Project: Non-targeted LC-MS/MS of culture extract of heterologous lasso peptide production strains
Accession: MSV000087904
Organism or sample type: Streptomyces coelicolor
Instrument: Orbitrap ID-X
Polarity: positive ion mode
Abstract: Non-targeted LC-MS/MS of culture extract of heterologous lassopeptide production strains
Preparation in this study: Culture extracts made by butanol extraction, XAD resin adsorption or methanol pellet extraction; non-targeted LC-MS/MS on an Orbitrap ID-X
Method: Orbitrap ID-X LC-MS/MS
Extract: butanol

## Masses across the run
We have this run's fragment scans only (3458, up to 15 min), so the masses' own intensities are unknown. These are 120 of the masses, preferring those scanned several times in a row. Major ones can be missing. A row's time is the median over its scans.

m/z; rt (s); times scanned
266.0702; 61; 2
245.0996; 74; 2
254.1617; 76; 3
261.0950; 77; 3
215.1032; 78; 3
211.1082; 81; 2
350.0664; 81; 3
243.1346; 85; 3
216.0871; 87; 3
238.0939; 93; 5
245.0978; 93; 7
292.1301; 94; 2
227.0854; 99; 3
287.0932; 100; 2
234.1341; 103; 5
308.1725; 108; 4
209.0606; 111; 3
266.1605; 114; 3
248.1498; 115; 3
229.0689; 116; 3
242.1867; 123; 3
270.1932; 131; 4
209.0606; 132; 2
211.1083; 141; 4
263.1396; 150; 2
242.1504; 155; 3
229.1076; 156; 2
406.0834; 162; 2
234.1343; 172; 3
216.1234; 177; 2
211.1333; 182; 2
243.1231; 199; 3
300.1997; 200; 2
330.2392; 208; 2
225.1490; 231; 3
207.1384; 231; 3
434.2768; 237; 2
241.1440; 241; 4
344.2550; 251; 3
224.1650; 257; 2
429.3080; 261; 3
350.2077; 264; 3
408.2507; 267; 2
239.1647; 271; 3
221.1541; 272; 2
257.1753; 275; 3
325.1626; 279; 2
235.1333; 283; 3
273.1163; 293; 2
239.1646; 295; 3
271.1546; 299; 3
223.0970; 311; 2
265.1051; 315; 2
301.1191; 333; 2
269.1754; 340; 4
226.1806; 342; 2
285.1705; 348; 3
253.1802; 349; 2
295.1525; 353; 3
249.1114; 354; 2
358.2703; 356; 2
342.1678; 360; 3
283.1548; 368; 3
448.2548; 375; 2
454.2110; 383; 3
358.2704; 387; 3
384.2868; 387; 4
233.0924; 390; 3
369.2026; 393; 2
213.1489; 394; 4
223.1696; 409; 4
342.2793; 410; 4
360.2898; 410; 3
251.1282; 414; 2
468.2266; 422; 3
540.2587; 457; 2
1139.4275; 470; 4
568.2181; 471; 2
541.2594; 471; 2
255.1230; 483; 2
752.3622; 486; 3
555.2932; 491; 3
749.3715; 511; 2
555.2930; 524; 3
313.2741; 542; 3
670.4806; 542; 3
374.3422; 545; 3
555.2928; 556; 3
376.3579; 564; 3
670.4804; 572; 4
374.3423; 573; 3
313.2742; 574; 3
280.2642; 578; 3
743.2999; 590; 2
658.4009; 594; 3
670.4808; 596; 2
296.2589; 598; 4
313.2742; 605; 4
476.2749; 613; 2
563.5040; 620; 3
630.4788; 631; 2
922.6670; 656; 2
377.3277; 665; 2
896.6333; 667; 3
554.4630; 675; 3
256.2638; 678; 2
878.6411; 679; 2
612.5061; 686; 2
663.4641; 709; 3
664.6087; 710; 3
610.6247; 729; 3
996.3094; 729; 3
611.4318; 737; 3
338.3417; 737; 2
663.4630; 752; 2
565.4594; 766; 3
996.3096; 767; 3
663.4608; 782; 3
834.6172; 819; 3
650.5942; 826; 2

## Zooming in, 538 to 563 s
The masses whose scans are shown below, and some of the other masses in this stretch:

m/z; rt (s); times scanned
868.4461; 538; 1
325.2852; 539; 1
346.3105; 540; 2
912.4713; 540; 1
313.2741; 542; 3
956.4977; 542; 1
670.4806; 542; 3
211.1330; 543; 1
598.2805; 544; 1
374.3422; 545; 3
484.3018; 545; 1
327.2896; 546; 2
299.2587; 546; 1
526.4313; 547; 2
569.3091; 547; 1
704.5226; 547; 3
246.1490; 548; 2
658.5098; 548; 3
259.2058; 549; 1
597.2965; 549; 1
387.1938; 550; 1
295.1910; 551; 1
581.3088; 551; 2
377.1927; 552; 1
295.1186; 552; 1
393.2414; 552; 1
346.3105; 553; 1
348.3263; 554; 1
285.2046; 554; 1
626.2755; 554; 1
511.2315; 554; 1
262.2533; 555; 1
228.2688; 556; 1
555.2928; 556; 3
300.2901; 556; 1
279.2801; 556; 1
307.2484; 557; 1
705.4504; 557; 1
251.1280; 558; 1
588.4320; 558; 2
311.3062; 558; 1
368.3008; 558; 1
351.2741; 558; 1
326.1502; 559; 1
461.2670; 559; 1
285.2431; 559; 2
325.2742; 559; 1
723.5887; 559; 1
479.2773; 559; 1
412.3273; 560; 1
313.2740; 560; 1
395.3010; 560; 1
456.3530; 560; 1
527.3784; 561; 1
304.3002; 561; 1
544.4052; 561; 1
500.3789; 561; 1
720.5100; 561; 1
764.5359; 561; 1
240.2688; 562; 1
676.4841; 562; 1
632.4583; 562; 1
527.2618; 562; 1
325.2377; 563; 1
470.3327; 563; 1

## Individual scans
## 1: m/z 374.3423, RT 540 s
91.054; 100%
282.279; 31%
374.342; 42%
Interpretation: Likely formula C25H44NO ([M]+, ion C25H44NO+). (p = 0.90). Likely class: Benzene and substituted derivatives.
Candidates for C25H44NO [M]+, with the chance of each: benzyl-hexadecanoyl-dimethylazanium, CCCCCCCCCCCCCCCC(=O)[N+](C)(C)Cc1ccccc1, p=0.26 | CCCCCCCCCCC(=O)CCCCC[N+](C)(C)Cc1ccccc1 (in silico), p=0.06 | not listed, p=0.68
Peaks: 374.342 = precursor | 282.279 = C18H36NO+ (loss of C7H8) | 91.054 = C7H7+

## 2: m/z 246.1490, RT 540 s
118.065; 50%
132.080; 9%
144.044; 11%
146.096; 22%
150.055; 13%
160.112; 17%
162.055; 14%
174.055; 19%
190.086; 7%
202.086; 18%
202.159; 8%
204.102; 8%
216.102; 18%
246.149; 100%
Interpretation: Ion formula C15H20NO2+; adduct and structure open. (p = 1.00). Likely class: Indoles and derivatives.
Peaks: 246.149 = precursor | 216.102 = C13H14NO2+ (loss of C2H6) | 204.102 = C12H14NO2+ (loss of C3H6) | 202.159 = C14H20N+ (loss of CO2) | 202.086 = C12H12NO2+ (loss of C3H8) | 190.086 = C11H12NO2+ (loss of C4H8) | 174.055 = C10H8NO2+ (loss of C5H12) | 162.055 = C9H8NO2+ (loss of C6H12) | 160.112 = C11H14N+ (loss of C4H6O2) | 150.055 = C8H8NO2+ (loss of C7H12) | 146.096 = C10H12N+ (loss of C5H8O2) | 144.044 = C9H6NO+ (loss of C6H14O) | 132.080 = C9H10N+ (loss of C6H10O2) | 118.065 = C8H8N+ (loss of C7H12O2)

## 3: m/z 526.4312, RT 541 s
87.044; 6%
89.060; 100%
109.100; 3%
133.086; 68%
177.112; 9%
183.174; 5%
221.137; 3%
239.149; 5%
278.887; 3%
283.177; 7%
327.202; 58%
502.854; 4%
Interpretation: Likely formula C27H56O8 ([M+NH4]+, ion C27H60NO8+). (p = 0.99). Likely class: Organooxygen compounds.
Candidates for C27H56O8 [M+NH4]+, with the chance of each: CCCCCCCCCCCCCOCCOCCOCCOCCOCCOCCOCCO, p=0.19 | CCCCCCCCCCCC(C)OCCOCCOCCOCCOCCOCCOCCO (in silico), p=0.10 | not listed, p=0.71
Peaks: 327.202 = C14H31O8+ (loss of C13H29N) | 239.149 = C10H23O6+ | 183.174 = C12H23O+ | 87.044 = C4H7O2+

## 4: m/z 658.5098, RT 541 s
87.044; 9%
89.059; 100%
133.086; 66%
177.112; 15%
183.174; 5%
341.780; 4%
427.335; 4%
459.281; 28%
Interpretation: Likely formula C33H68O11 ([M+NH4]+, ion C33H72NO11+). (p = 0.78). Likely class: Organooxygen compounds.
Candidates for C33H68O11 [M+NH4]+, with the chance of each: C13-Alcohol-10-ethoxylate, CCCCCCCCCCCCCOCCOCCOCCOCCOCCOCCOCCOCCOCCOCCO, p=0.23 | CCCCCCCCCCCC(C)OCCOCCOCCOCCOCCOCCOCCOCCOCCOCCO, p=0.20 | CC(C)CCCCCCCCCCOCCOCCOCCOCCOCCOCCOCCOCCOCCOCCO, p=0.05 | not listed, p=0.52
Peaks: 459.281 = C20H43O11+ (loss of C13H29N) | 183.174 = C12H23O+ | 177.112 = C8H17O4+ | 133.086 = C6H13O3+ | 89.059 = C4H9O2+ | 87.044 = C4H7O2+

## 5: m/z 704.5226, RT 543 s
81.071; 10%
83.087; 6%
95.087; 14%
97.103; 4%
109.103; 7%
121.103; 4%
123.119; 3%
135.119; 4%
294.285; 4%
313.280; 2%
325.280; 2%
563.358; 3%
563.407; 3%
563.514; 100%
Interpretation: Ion formula C38H75NO8P+; adduct and structure open. (p = 0.91). Likely class: Glycerophospholipids.
Peaks: 563.514 = C33H72O4P+ (loss of C5H3NO4)

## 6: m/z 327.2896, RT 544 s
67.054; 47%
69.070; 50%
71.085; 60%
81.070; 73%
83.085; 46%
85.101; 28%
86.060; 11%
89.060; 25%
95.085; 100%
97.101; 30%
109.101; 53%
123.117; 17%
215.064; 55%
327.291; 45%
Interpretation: Ion formula C20H39O3+; adduct and structure open. (p = 1.00).
Peaks: 327.291 = precursor | 123.117 = C9H15+ | 109.101 = C8H13+ | 97.101 = C7H13+ | 95.085 = C7H11+ | 85.101 = C6H13+ | 83.085 = C6H11+ | 81.070 = C6H9+ | 71.085 = C5H11+ | 69.070 = C5H9+ | 67.054 = C5H7+

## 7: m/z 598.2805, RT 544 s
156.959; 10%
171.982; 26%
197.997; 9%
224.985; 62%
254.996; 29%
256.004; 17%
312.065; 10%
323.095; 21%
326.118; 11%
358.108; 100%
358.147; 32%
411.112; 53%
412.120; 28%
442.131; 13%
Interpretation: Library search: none. Ranked ion formulas (unconfirmed): C31H45NNaO7S+, score 0.09.

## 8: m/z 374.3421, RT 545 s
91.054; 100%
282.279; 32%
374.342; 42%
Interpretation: Likely formula C25H44NO ([M]+, ion C25H44NO+). (p = 0.91). Likely class: Benzene and substituted derivatives.
Candidates for C25H44NO [M]+, with the chance of each: benzyl-hexadecanoyl-dimethylazanium, CCCCCCCCCCCCCCCC(=O)[N+](C)(C)Cc1ccccc1, p=0.26 | CCCCCCCCCCC(=O)CCCCC[N+](C)(C)Cc1ccccc1 (in silico), p=0.06 | not listed, p=0.68
Peaks: 374.342 = precursor | 282.279 = C18H36NO+ (loss of C7H8) | 91.054 = C7H7+

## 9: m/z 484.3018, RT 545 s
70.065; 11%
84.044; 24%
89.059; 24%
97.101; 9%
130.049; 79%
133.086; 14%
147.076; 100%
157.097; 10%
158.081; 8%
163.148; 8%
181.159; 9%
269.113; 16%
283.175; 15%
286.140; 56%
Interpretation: Best ion formula, uncertain: C24H42N3O7+. (p = 0.67).
Peaks: 286.140 = C12H20N3O5+ (loss of C12H22O2) | 283.175 = C12H27O7+ | 269.113 = C12H17N2O5+ | 181.159 = C12H21O+ | 163.148 = C12H19+ | 158.081 = C7H12NO3+ | 157.097 = C7H13N2O2+ | 147.076 = C5H11N2O3+ | 130.049 = C5H8NO3+ | 97.101 = C7H13+ | 84.044 = C4H6NO+ | 70.065 = C4H8N+

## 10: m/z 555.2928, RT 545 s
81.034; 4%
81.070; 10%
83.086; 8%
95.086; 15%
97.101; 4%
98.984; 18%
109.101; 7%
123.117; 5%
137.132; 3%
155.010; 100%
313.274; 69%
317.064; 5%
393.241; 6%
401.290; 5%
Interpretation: Probably LPI 16:0, C25H49O12P, as [M+H-H2O]+. (p = 0.83).
Peaks: 401.290 = C22H41O6+ (loss of C3H7O5P) | 393.241 = C19H38O6P+ (loss of C6H10O5) | 317.064 = C9H18O10P+ | 313.274 = C19H37O3+ | 155.010 = C3H8O5P+ | 123.117 = C9H15+ | 109.101 = C8H13+ | 98.984 = H4O4P+ | 95.086 = C7H11+ | 83.086 = C6H11+ | 81.070 = C6H9+

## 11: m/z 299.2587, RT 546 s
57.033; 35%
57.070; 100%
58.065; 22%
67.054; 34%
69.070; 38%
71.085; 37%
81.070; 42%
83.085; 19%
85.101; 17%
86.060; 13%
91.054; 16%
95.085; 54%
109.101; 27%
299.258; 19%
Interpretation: Ion formula C18H35O3+; adduct and structure open. (p = 1.00). Likely class: Glycerolipids.
Peaks: 299.258 = precursor | 109.101 = C8H13+ (loss of C10H22O3) | 95.085 = C7H11+ | 91.054 = C7H7+ | 85.101 = C6H13+ | 83.085 = C6H11+ | 81.070 = C6H9+ | 71.085 = C5H11+ | 69.070 = C5H9+ | 67.054 = C5H7+ | 57.070 = C4H9+ | 57.033 = C3H5O+

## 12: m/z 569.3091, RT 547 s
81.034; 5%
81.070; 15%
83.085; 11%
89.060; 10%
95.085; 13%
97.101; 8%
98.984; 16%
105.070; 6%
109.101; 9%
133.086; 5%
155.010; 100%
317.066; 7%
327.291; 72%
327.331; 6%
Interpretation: Probably LPI 17:0, C26H51O12P, as [M+H-H2O]+. (p = 0.79).
Peaks: 327.291 = C20H39O3+ | 155.010 = C3H8O5P+ | 133.086 = C6H13O3+ | 109.101 = C8H13+ | 105.070 = C8H9+ | 98.984 = H4O4P+ | 97.101 = C7H13+ | 95.085 = C7H11+ | 89.060 = C4H9O2+ | 83.085 = C6H11+ | 81.070 = C6H9+ | 81.034 = C5H5O+

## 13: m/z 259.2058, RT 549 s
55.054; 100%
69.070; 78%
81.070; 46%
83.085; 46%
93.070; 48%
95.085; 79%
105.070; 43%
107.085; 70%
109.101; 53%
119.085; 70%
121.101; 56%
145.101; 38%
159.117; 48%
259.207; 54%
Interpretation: Ion formula C18H27O+; adduct and structure open. (p = 1.00).
Peaks: 259.207 = precursor | 159.117 = C12H15+ (loss of C6H12O) | 145.101 = C11H13+ (loss of C7H14O) | 121.101 = C9H13+ (loss of C9H14O) | 119.085 = C9H11+ (loss of C9H16O) | 109.101 = C8H13+ (loss of C10H14O) | 107.085 = C8H11+ (loss of C10H16O) | 105.070 = C8H9+ (loss of C10H18O) | 95.085 = C7H11+ (loss of C11H16O) | 93.070 = C7H9+ (loss of C11H18O) | 83.085 = C6H11+ (loss of C12H16O) | 81.070 = C6H9+ (loss of C12H18O) | 69.070 = C5H9+ (loss of C13H18O) | 55.054 = C4H7+

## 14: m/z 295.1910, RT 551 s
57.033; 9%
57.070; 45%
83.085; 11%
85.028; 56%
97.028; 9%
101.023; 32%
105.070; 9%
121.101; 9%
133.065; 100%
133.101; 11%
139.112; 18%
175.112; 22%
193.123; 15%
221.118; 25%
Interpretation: Ion formula C17H27O4+; adduct and structure open. (p = 0.99).
Peaks: 221.118 = C13H17O3+ (loss of C4H10O) | 193.123 = C12H17O2+ (loss of C5H10O2) | 175.112 = C12H15O+ (loss of C5H12O3) | 139.112 = C9H15O+ (loss of C8H12O3) | 133.101 = C10H13+ (loss of C7H14O4) | 133.065 = C9H9O+ (loss of C8H18O3) | 121.101 = C9H13+ (loss of C8H14O4) | 105.070 = C8H9+ (loss of C9H18O4) | 101.023 = C4H5O3+ (loss of C13H22O) | 97.028 = C5H5O2+ (loss of C12H22O2) | 85.028 = C4H5O2+ | 83.085 = C6H11+ | 57.070 = C4H9+ | 57.033 = C3H5O+

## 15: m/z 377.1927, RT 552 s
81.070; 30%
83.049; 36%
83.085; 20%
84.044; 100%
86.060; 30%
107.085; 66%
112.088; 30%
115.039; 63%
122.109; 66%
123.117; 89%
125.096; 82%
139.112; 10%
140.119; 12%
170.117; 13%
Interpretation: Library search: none. Ranked ion formulas (unconfirmed): C16H29N2O8+, score 0.55. Top candidate: [M+H]+ of C16H28N2O8. Under C16H29N2O8+: peaks explained: 170.117 C9H16NO2+, 139.112 C9H15O+, 125.096 C8H13O+, 123.117 C9H15+, 115.039 C5H7O3+, 107.085 C8H11+, 86.060 C4H8NO+, 84.044 C4H6NO+, 83.085 C6H11+, 83.049 C5H7O+, 81.070 C6H9+.

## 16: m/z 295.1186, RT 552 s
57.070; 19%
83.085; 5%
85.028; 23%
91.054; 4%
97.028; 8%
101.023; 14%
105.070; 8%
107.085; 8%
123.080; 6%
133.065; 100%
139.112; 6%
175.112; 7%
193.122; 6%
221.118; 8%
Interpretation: Ion formula C15H19O6+; adduct and structure open. (p = 0.99).
Peaks: 221.118 = C13H17O3+ (loss of C2H2O3) | 193.122 = C12H17O2+ (loss of C3H2O4) | 175.112 = C12H15O+ (loss of C3H4O5) | 139.112 = C9H15O+ (loss of C6H4O5) | 133.065 = C9H9O+ (loss of C6H10O5) | 123.080 = C8H11O+ (loss of C7H8O5) | 107.085 = C8H11+ (loss of C7H8O6) | 105.070 = C8H9+ (loss of C7H10O6) | 101.023 = C4H5O3+ (loss of C11H14O3) | 97.028 = C5H5O2+ (loss of C10H14O4) | 91.054 = C7H7+ | 85.028 = C4H5O2+ | 83.085 = C6H11+ | 57.070 = C4H9+

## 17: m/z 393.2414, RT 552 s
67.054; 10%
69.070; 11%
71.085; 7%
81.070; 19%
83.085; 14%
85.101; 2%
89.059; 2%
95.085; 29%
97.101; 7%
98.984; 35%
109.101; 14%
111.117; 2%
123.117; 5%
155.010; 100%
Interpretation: Ion formula C19H38O6P+; adduct and structure open. (p = 0.99). Likely class: Glycerophospholipids.
Peaks: 155.010 = C3H8O5P+ | 123.117 = C9H15+ | 109.101 = C8H13+ | 98.984 = H4O4P+ | 97.101 = C7H13+ | 95.085 = C7H11+ | 83.085 = C6H11+ | 81.070 = C6H9+ | 71.085 = C5H11+ | 69.070 = C5H9+ | 67.054 = C5H7+

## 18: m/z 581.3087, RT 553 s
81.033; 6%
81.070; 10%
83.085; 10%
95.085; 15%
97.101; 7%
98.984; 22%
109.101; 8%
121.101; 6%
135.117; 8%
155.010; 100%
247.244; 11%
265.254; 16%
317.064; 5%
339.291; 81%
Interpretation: A weak lead: LPI 18:1, C27H51O12P, [M+H-H2O]+. (p = 0.54).
Peaks: 265.254 = C18H33O+ | 155.010 = C3H8O5P+ | 135.117 = C10H15+ | 121.101 = C9H13+ | 109.101 = C8H13+ | 98.984 = H4O4P+ | 97.101 = C7H13+ | 95.085 = C7H11+ | 83.085 = C6H11+ | 81.070 = C6H9+ | 81.033 = C5H5O+

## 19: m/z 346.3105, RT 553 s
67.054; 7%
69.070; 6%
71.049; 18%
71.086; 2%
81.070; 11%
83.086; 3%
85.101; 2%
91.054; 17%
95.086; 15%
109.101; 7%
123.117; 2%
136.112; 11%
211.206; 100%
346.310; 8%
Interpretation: Likely formula C23H40NO ([M]+, ion C23H40NO+). (p = 0.97). Likely class: Benzene and substituted derivatives.
Candidates for C23H40NO [M]+, with the chance of each: CCCCCCCCCCC(=O)CCC[N+](C)(C)Cc1ccccc1 (in silico), p=0.17 | not listed, p=0.83
Peaks: 346.310 = precursor | 211.206 = C14H27O+ (loss of C9H13N) | 136.112 = C9H14N+ | 109.101 = C8H13+ | 95.086 = C7H11+ | 91.054 = C7H7+ | 81.070 = C6H9+ | 71.049 = C4H7O+ | 69.070 = C5H9+ | 67.054 = C5H7+

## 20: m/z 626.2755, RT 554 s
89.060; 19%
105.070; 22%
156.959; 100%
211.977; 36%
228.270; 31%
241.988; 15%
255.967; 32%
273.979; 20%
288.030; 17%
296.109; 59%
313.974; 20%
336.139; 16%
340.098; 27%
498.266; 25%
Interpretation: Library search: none. No confident formula. Fragments with one fitting formula: 105.070 C8H9+, 89.060 C4H9O2+.

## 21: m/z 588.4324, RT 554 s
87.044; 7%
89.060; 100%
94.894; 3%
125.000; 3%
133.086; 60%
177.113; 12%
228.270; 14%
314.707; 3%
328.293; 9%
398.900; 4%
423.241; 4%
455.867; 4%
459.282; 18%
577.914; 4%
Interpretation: Likely formula C28H58O11 ([M+NH4]+, ion C28H62NO11+). (p = 0.95). Likely class: Organooxygen compounds.
Candidates for C28H58O11 [M+NH4]+, with the chance of each: CCCCCCCCOCCOCCOCCOCCOCCOCCOCCOCCOCCOCCO, p=0.35 | CCCCC(CC)COCCOCCOCCOCCOCCOCCOCCOCCOCCOCCO, p=0.07 | not listed, p=0.58
Peaks: 177.113 = C8H17O4+ | 133.086 = C6H13O3+ | 89.060 = C4H9O2+ | 87.044 = C4H7O2+

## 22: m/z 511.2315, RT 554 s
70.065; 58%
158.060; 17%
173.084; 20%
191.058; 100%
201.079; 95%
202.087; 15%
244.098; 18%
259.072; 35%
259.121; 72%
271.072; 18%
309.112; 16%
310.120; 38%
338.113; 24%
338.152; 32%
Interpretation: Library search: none. No confident formula. Fragments with one fitting formula: 70.065 C4H8N+.

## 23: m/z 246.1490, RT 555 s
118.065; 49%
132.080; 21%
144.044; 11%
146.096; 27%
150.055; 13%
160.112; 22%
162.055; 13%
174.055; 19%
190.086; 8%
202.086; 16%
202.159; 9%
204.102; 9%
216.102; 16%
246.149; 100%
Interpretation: Ion formula C15H20NO2+; adduct and structure open. (p = 1.00). Likely class: Indoles and derivatives.
Peaks: 246.149 = precursor | 216.102 = C13H14NO2+ (loss of C2H6) | 204.102 = C12H14NO2+ (loss of C3H6) | 202.159 = C14H20N+ (loss of CO2) | 202.086 = C12H12NO2+ (loss of C3H8) | 190.086 = C11H12NO2+ (loss of C4H8) | 174.055 = C10H8NO2+ (loss of C5H12) | 162.055 = C9H8NO2+ (loss of C6H12) | 160.112 = C11H14N+ (loss of C4H6O2) | 150.055 = C8H8NO2+ (loss of C7H12) | 146.096 = C10H12N+ (loss of C5H8O2) | 144.044 = C9H6NO+ (loss of C6H14O) | 132.080 = C9H10N+ (loss of C6H10O2) | 118.065 = C8H8N+ (loss of C7H12O2)

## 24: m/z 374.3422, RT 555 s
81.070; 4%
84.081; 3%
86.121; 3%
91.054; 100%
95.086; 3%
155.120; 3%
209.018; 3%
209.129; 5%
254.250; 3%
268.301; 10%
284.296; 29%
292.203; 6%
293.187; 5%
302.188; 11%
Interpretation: Ion formula C25H44NO+; adduct and structure open. (p = 0.99).
Candidates for C25H43NO [M+H]+, with the chance of each: n-benzyloctadecanamide, CCCCCCCCCCCCCCCCCC(=O)NCc1ccccc1, p=0.41 | not listed, p=0.59
Peaks: 268.301 = C18H38N+ (loss of C7H6O) | 91.054 = C7H7+ | 81.070 = C6H9+

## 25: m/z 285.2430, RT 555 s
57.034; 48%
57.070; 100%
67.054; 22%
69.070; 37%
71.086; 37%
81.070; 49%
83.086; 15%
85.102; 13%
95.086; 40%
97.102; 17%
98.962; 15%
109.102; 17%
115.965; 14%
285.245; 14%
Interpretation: [M+H-H2O]+ of MG 14:0, C17H34O4; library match, given at the level the spectrum supports. The spectrum gives chain length, not branching or attachment site. Belongs to monoacylglycerol.
Peaks: 285.245 = precursor | 109.102 = C8H13+ (loss of C9H20O3) | 97.102 = C7H13+ (loss of C10H20O3) | 95.086 = C7H11+ (loss of C10H22O3) | 85.102 = C6H13+ | 83.086 = C6H11+ | 81.070 = C6H9+ | 71.086 = C5H11+ | 69.070 = C5H9+ | 67.054 = C5H7+ | 57.070 = C4H9+ | 57.034 = C3H5O+

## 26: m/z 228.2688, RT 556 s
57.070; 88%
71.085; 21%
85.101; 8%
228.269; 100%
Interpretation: Ion formula C15H34N+; adduct and structure open. (p = 1.00). Likely class: Organonitrogen compounds.
Peaks: 228.269 = precursor | 85.101 = C6H13+ (loss of C9H21N) | 71.085 = C5H11+ (loss of C10H23N) | 57.070 = C4H9+ (loss of C11H25N)

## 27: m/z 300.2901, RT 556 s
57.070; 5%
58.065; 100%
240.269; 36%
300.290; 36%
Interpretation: Ion formula C18H38NO2+; adduct and structure open. (p = 1.00).
Candidates, with the chance of each: acetyloxy-dimethyl-tetradecylazanium, CCCCCCCCCCCCCC[N+](C)(C)OC(C)=O as [M]+, p=0.05 | 2-[dimethyl(tetradecyl)azaniumyl]acetate, CCCCCCCCCCCCCC[N+](C)(C)CC(=O)[O-] as [M+H]+, p=0.05 | not listed, p=0.90
Peaks: 300.290 = precursor | 240.269 = C16H34N+ (loss of C2H4O2) | 58.065 = C3H8N+ | 57.070 = C4H9+

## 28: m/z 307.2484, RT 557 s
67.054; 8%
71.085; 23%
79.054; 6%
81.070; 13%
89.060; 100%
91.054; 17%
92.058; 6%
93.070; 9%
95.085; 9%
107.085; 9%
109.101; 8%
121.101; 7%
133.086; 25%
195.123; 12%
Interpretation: Likely formula C16H34O5 ([M+H]+, ion C16H35O5+). (p = 0.96).
Candidates for C16H34O5 [M+H]+, with the chance of each: CCCCCCCCOCCOCCOCCOCCO, p=0.42 | not listed, p=0.58
Peaks: 195.123 = C8H19O5+ (loss of C8H16) | 133.086 = C6H13O3+ (loss of C10H22O2) | 121.101 = C9H13+ | 109.101 = C8H13+ | 107.085 = C8H11+ | 95.085 = C7H11+ | 93.070 = C7H9+ | 91.054 = C7H7+ | 89.060 = C4H9O2+ | 81.070 = C6H9+ | 79.054 = C6H7+ | 71.085 = C5H11+ | 67.054 = C5H7+

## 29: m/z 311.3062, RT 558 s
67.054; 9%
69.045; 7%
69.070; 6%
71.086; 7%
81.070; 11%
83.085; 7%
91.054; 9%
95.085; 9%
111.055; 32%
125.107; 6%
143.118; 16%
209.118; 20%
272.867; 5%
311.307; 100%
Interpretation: Best ion formula, uncertain: C19H39N2O+. (p = 0.64).
Candidates for C19H38N2O [M+H]+, with the chance of each: [(Z)-octadec-9-enyl]urea, CCCCCCCCC=CCCCCCCCCNC(N)=O, p=0.12 | N'-methyloctadec-9-enehydrazide, CCCCCCCCC=CCCCCCCCC(=O)NNC, p=0.05 | not listed, p=0.83
Peaks: 311.307 = precursor | 143.118 = C7H15N2O+ (loss of C12H24) | 125.107 = C7H13N2+ (loss of C12H26O) | 95.085 = C7H11+ | 91.054 = C7H7+ | 83.085 = C6H11+ | 81.070 = C6H9+ | 71.086 = C5H11+ | 69.070 = C5H9+ | 69.045 = C3H5N2+ | 67.054 = C5H7+

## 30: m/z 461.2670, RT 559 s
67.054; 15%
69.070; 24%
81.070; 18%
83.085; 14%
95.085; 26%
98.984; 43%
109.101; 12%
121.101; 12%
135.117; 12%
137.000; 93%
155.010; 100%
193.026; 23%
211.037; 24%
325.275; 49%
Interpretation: Best ion formula, uncertain: C23H42O7P+. This ion alone may not settle the call. (p = 0.89).
Peaks: 325.275 = C20H37O3+ (loss of C3H5O4P) | 211.037 = C6H12O6P+ | 193.026 = C6H10O5P+ | 155.010 = C3H8O5P+ | 137.000 = C3H6O4P+ | 135.117 = C10H15+ | 121.101 = C9H13+ | 109.101 = C8H13+ | 98.984 = H4O4P+ | 95.085 = C7H11+ | 83.085 = C6H11+ | 81.070 = C6H9+ | 69.070 = C5H9+ | 67.054 = C5H7+

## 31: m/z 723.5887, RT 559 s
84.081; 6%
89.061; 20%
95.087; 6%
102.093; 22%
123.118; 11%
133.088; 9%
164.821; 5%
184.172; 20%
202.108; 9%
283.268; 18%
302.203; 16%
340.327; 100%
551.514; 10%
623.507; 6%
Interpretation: Best ion formula, uncertain: C42H79N2O7+. This scan alone may not settle the call. Some main peaks are unassigned, so the spectrum may be mixed.

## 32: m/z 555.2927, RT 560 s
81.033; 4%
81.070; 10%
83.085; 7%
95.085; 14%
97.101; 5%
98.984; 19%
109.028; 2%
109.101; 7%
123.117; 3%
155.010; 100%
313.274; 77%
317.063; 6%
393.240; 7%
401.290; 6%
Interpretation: Probably LPI 16:0, C25H49O12P, as [M+H-H2O]+. (p = 0.83).
Peaks: 401.290 = C22H41O6+ (loss of C3H7O5P) | 393.240 = C19H38O6P+ (loss of C6H10O5) | 317.063 = C9H18O10P+ | 313.274 = C19H37O3+ | 155.010 = C3H8O5P+ | 109.101 = C8H13+ | 98.984 = H4O4P+ | 97.101 = C7H13+ | 95.085 = C7H11+ | 83.085 = C6H11+ | 81.070 = C6H9+

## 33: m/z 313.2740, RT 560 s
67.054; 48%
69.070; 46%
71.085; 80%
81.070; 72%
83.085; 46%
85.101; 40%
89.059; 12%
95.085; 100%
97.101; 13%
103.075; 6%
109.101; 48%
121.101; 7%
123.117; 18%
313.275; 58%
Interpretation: Ion formula C19H37O3+; adduct and structure open. (p = 1.00). Likely class: Glycerolipids.
Peaks: 313.275 = precursor | 123.117 = C9H15+ (loss of C10H22O3) | 121.101 = C9H13+ | 109.101 = C8H13+ | 103.075 = C5H11O2+ | 97.101 = C7H13+ | 95.085 = C7H11+ | 85.101 = C6H13+ | 83.085 = C6H11+ | 81.070 = C6H9+ | 71.085 = C5H11+ | 69.070 = C5H9+ | 67.054 = C5H7+

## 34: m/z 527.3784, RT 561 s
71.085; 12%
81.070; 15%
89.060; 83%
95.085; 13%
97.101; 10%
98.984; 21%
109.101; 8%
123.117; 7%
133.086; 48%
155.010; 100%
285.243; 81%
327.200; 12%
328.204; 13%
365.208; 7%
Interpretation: Best ion formula, uncertain: C26H55O10+. This ion alone may not settle the call. (p = 0.71).
Peaks: 327.200 = C14H31O8+ | 285.243 = C17H33O3+ | 133.086 = C6H13O3+ | 123.117 = C9H15+ | 109.101 = C8H13+ | 97.101 = C7H13+ | 95.085 = C7H11+ | 89.060 = C4H9O2+ | 81.070 = C6H9+ | 71.085 = C5H11+

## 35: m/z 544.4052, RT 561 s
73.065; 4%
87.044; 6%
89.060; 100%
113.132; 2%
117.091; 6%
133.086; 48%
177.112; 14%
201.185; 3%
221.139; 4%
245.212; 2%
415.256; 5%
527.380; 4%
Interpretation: [M+NH4]+ of C26H54O10; best candidate, uncertain: CCCCCCCCOCCOCCOCCOCCOCCOCCOCCOCCOCCO. (p = 0.66). Likely class: Organooxygen compounds.
Candidates for C26H54O10 [M+NH4]+, with the chance of each: CCCCCCCCOCCOCCOCCOCCOCCOCCOCCOCCOCCO, p=0.66 | CCCCC(CC)COCCOCCOCCOCCOCCOCCOCCOCCOCCO, p=0.04 | not listed, p=0.30
Peaks: 527.380 = C26H55O10+ (loss of NH3) | 177.112 = C8H17O4+ | 133.086 = C6H13O3+ | 117.091 = C6H13O2+ | 89.060 = C4H9O2+ | 87.044 = C4H7O2+ | 73.065 = C4H9O+

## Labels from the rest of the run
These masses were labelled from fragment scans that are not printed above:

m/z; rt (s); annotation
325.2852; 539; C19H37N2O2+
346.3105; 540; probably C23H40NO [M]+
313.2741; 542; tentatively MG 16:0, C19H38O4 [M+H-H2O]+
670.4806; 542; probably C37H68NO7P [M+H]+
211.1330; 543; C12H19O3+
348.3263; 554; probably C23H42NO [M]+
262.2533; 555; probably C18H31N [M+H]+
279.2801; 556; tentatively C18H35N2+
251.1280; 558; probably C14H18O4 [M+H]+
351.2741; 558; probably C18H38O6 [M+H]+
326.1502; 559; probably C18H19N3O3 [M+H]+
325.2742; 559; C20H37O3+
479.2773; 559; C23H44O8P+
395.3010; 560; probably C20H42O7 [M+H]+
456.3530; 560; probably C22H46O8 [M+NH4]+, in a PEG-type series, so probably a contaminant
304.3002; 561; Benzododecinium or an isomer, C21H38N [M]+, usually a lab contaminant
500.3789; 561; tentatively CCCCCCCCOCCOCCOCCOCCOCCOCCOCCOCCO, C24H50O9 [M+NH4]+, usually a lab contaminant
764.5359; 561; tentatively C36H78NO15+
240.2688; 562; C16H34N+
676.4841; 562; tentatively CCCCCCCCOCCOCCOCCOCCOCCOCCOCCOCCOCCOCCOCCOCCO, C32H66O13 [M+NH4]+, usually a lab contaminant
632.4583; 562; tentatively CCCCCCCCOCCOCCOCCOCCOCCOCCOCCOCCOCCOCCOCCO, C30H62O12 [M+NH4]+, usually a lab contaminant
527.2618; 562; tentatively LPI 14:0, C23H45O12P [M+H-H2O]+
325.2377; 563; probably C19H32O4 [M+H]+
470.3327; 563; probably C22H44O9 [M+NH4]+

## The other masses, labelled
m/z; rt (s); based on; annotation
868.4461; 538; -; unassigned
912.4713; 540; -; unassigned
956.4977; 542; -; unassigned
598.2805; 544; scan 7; unassigned
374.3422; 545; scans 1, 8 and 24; probably C25H44NO [M]+
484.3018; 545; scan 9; tentatively C24H42N3O7+
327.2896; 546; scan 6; C20H39O3+
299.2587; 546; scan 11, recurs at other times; C18H35O3+ (perhaps background, or a peak's tail)
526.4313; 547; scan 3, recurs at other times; probably C27H56O8 [M+NH4]+ (perhaps background, or a peak's tail)
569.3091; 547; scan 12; likely LPI 17:0, C26H51O12P [M+H-H2O]+
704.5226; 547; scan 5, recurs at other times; C38H75NO8P+ (perhaps background, or a peak's tail)
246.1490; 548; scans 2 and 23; C15H20NO2+
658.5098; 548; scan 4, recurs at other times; probably C33H68O11 [M+NH4]+ (perhaps background, or a peak's tail)
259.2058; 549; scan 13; C18H27O+
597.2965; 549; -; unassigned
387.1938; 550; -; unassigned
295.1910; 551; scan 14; C17H27O4+
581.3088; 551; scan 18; tentatively LPI 18:1, C27H51O12P [M+H-H2O]+
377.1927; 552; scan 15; unassigned
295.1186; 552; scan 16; C15H19O6+
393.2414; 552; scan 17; C19H38O6P+
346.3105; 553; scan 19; probably C23H40NO [M]+
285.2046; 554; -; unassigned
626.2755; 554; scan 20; unassigned
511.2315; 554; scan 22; unassigned
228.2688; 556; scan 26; C15H34N+
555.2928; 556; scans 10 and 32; likely LPI 16:0, C25H49O12P [M+H-H2O]+
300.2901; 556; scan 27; C18H38NO2+
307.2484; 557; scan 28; probably C16H34O5 [M+H]+
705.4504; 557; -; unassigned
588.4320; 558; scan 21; probably C28H58O11 [M+NH4]+, in a PEG-type series, so probably a contaminant
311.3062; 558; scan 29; tentatively C19H39N2O+
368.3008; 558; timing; probably [M+NH4]+ of the molecule that gives 351.2741 (C18H38O6)
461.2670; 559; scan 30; tentatively C23H42O7P+
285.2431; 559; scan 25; putatively MG 14:0, C17H34O4 [M+H-H2O]+
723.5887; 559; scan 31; tentatively C42H79N2O7+ (the spectrum may be mixed)
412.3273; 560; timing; probably [M+NH4]+ of the molecule that gives 395.3010 (C20H42O7)
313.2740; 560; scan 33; C19H37O3+
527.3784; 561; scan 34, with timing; probably [M+H]+ of the molecule that gives 544.4052 (tentatively CCCCCCCCOCCOCCOCCOCCOCCOCCOCCOCCOCCO), usually a lab contaminant
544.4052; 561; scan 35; tentatively CCCCCCCCOCCOCCOCCOCCOCCOCCOCCOCCOCCO, C26H54O10 [M+NH4]+, usually a lab contaminant
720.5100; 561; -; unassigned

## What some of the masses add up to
- At 558 s, 2 masses probably come from one molecule, C18H38O6: 351.2741 [M+H]+ and 368.3008 [M+NH4]+.
- At 560 s, 2 masses probably come from one molecule, C20H42O7: 395.3010 [M+H]+ and 412.3273 [M+NH4]+.
- At 561 s, 2 masses probably come from one molecule, tentatively CCCCCCCCOCCOCCOCCOCCOCCOCCOCCOCCOCCO (C26H54O10), usually a lab contaminant: 544.4052 [M+NH4]+ and 527.3784 [M+H]+.